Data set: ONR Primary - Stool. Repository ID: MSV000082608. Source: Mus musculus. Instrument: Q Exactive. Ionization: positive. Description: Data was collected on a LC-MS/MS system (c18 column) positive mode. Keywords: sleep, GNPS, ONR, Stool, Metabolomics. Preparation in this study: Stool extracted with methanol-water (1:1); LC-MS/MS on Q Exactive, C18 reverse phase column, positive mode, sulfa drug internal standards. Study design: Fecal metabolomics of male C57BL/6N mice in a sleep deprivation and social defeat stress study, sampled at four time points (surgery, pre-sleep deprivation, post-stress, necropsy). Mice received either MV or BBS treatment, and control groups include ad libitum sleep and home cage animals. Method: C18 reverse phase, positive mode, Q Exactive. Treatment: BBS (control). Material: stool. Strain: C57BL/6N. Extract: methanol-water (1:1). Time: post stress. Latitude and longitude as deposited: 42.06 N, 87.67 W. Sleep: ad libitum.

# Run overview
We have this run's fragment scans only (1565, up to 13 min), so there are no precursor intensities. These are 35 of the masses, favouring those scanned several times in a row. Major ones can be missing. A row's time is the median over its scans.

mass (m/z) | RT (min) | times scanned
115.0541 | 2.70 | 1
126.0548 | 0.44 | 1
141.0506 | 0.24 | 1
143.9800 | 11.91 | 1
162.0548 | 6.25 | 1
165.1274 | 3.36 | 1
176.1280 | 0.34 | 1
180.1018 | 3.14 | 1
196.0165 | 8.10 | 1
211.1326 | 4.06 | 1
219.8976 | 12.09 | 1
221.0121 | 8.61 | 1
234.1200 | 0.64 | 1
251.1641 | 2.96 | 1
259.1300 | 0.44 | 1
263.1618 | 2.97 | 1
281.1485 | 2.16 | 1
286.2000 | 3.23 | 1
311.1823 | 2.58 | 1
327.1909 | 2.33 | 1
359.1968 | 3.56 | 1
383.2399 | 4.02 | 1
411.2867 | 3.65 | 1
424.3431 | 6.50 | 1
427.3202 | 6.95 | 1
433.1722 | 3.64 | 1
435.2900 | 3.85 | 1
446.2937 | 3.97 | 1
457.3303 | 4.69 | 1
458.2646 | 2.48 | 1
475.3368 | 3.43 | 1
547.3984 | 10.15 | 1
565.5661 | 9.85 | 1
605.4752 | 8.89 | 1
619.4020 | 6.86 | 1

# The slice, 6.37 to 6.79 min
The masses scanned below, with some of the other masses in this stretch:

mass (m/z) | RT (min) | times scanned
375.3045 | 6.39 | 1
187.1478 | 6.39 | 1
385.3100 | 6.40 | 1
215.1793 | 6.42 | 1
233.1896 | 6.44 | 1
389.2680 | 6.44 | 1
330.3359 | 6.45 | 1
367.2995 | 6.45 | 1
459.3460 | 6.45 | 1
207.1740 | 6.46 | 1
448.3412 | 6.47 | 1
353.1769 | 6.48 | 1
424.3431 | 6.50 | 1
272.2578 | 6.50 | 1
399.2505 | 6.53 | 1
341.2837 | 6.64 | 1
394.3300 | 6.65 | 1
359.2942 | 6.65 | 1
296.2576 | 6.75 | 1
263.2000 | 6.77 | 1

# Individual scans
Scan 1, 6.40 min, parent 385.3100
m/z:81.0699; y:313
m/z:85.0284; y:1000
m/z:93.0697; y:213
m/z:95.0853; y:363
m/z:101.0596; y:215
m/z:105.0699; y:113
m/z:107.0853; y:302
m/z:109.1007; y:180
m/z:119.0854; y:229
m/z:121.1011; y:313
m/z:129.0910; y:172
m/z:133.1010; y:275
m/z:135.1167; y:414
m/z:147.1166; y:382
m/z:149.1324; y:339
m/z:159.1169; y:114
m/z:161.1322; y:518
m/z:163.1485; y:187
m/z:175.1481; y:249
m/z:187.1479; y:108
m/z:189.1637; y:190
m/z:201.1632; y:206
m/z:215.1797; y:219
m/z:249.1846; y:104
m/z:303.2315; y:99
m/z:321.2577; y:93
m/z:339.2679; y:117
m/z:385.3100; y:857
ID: Composition C26H41O2+; not identified further. Class: Steroids and steroid derivatives.
Fragment ions:
81.0699 C6H9+
85.0284 C4H5O2+
93.0697 C7H9+
95.0853 C7H11+
101.0596 C5H9O2+
105.0699 C8H9+
107.0853 C8H11+
109.1007 C8H13+
119.0854 C9H11+
121.1011 C9H13+
129.0910 C7H13O2+
133.1010 C10H13+
135.1167 C10H15+
147.1166 C11H15+
149.1324 C11H17+
159.1169 C12H15+
161.1322 C12H17+
163.1485 C12H19+
175.1481 C13H19+
187.1479 C14H19+
189.1637 C14H21+
201.1632 C15H21+
215.1797 C16H23+
249.1846 C16H25O2+
303.2315 C20H31O2+ (loss of C6H10)
321.2577 C24H33+
339.2679 C24H35O+ (loss of C2H6O)
385.3100 C26H41O2+ precursor

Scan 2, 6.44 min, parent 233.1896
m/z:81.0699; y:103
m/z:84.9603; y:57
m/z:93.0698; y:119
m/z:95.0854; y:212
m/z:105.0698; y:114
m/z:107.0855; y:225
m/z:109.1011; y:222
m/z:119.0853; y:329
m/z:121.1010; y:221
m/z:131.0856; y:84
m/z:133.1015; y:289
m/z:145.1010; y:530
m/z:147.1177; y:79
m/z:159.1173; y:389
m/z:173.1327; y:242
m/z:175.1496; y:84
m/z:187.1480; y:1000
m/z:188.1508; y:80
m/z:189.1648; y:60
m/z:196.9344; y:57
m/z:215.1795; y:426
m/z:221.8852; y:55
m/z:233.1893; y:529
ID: Composition C16H25O+; not identified further.
Fragment ions:
81.0699 C6H9+
93.0698 C7H9+
95.0854 C7H11+
105.0698 C8H9+
107.0855 C8H11+
109.1011 C8H13+
119.0853 C9H11+
121.1010 C9H13+
131.0856 C10H11+
133.1015 C10H13+
145.1010 C11H13+ (loss of C5H12O)
159.1173 C12H15+ (loss of C4H10O)
173.1327 C13H17+ (loss of C3H8O)
187.1480 C14H19+ (loss of C2H6O)
215.1795 C16H23+ (loss of H2O)
233.1893 C16H25O+ precursor

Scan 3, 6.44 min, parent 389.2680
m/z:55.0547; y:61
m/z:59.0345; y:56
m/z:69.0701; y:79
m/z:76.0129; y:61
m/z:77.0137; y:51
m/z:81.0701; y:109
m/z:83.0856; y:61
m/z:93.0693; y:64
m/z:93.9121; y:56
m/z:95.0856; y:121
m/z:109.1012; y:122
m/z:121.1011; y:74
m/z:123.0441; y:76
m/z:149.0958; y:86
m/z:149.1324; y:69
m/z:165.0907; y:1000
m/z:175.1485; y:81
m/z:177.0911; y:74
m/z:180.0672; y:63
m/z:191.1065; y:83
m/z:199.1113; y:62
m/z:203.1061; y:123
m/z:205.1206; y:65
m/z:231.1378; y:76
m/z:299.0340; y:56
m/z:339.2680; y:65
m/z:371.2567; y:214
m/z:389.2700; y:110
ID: Composition C24H37O4+; not identified further.
Fragment ions:
55.0547 C4H7+
69.0701 C5H9+
81.0701 C6H9+
83.0856 C6H11+
93.0693 C7H9+
95.0856 C7H11+
109.1012 C8H13+
121.1011 C9H13+
123.0441 C7H7O2+
149.0958 C10H13O+
149.1324 C11H17+
165.0907 C10H13O2+
175.1485 C13H19+
177.0911 C11H13O2+
191.1065 C12H15O2+
199.1113 C14H15O+
203.1061 C13H15O2+
231.1378 C15H19O2+
371.2567 C24H35O3+ (loss of H2O)
389.2700 C24H37O4+ precursor

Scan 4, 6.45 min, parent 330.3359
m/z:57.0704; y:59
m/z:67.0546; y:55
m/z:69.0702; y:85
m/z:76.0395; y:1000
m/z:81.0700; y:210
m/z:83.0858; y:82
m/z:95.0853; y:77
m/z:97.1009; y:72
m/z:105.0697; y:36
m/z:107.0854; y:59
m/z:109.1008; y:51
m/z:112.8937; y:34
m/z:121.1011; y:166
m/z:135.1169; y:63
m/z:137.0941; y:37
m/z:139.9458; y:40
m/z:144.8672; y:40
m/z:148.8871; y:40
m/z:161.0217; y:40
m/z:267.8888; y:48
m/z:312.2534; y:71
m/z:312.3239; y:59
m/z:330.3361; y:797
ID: Composition C20H44NO2+; not identified further.
Fragment ions:
57.0704 C4H9+
67.0546 C5H7+
69.0702 C5H9+
81.0700 C6H9+
83.0858 C6H11+
95.0853 C7H11+
97.1009 C7H13+
107.0854 C8H11+
109.1008 C8H13+
121.1011 C9H13+
135.1169 C10H15+
330.3361 C20H44NO2+ precursor

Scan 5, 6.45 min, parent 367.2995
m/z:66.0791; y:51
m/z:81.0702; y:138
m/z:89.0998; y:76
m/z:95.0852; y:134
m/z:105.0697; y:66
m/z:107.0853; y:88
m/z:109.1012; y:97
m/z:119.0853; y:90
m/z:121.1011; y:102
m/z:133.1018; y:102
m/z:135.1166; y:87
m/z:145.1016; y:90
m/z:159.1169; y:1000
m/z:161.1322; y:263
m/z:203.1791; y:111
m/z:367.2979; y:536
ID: Best ion formula, uncertain: C26H39O+.
Fragment ions:
81.0702 C6H9+
95.0852 C7H11+
105.0697 C8H9+
107.0853 C8H11+
109.1012 C8H13+
119.0853 C9H11+
121.1011 C9H13+
133.1018 C10H13+
135.1166 C10H15+
145.1016 C11H13+
159.1169 C12H15+
161.1322 C12H17+
203.1791 C15H23+
367.2979 C26H39O+ precursor

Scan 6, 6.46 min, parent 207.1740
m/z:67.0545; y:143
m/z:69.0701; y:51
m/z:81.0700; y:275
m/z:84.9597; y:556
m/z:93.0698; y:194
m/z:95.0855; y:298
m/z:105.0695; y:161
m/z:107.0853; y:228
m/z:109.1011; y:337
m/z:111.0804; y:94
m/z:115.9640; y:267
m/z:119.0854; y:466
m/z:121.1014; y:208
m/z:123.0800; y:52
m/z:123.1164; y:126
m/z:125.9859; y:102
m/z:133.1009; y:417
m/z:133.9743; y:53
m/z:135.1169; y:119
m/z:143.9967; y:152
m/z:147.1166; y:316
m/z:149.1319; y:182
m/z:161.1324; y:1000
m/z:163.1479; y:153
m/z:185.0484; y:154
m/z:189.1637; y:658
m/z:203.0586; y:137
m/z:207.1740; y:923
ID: Composition C14H23O+; not identified further.
Fragment ions:
67.0545 C5H7+
69.0701 C5H9+
81.0700 C6H9+
93.0698 C7H9+
95.0855 C7H11+
105.0695 C8H9+
107.0853 C8H11+
109.1011 C8H13+ (loss of C6H10O)
111.0804 C7H11O+ (loss of C7H12)
119.0854 C9H11+ (loss of C5H12O)
121.1014 C9H13+ (loss of C5H10O)
123.0800 C8H11O+ (loss of C6H12)
123.1164 C9H15+ (loss of C5H8O)
133.1009 C10H13+ (loss of C4H10O)
135.1169 C10H15+ (loss of C4H8O)
147.1166 C11H15+ (loss of C3H8O)
149.1319 C11H17+ (loss of C3H6O)
161.1324 C12H17+ (loss of C2H6O)
163.1479 C12H19+ (loss of C2H4O)
189.1637 C14H21+ (loss of H2O)
207.1740 C14H23O+ precursor

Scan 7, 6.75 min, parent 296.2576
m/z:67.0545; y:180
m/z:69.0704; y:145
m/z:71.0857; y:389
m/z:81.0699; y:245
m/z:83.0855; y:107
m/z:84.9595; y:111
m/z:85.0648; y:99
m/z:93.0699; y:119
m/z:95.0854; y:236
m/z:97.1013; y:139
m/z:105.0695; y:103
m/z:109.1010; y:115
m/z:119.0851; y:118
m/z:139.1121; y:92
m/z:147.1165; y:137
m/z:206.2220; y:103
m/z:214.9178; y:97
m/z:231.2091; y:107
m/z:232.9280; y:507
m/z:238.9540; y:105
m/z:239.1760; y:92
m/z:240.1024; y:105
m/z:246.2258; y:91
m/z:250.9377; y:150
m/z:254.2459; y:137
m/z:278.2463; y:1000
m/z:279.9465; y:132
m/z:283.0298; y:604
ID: Composition C18H34NO2+; not identified further.

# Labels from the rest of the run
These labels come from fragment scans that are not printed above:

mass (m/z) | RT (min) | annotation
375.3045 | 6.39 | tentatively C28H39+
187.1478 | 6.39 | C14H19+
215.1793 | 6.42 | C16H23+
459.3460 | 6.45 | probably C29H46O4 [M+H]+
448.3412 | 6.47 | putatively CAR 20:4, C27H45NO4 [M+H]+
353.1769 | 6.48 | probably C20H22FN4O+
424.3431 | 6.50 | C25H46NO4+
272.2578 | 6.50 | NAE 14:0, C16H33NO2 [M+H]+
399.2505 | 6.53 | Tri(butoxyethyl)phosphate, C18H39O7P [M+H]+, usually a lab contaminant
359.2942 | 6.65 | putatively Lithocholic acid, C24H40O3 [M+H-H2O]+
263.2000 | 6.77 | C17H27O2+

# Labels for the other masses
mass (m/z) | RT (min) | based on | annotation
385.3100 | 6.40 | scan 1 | C26H41O2+
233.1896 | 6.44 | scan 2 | C16H25O+
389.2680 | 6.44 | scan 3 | C24H37O4+
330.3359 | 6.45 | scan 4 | C20H44NO2+
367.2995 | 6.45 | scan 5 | tentatively C26H39O+
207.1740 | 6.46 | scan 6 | C14H23O+
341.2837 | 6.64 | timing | probably [M+H-2H2O]+ of the molecule that gives 359.2942 (putatively Lithocholic acid)
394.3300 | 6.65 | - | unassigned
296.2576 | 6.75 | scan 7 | probably C18H34NO2+

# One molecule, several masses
- At 6.65 min, 2 masses probably come from one molecule, putatively Lithocholic acid (C24H40O3): 359.2942 [M+H-H2O]+ and 341.2837 [M+H-2H2O]+.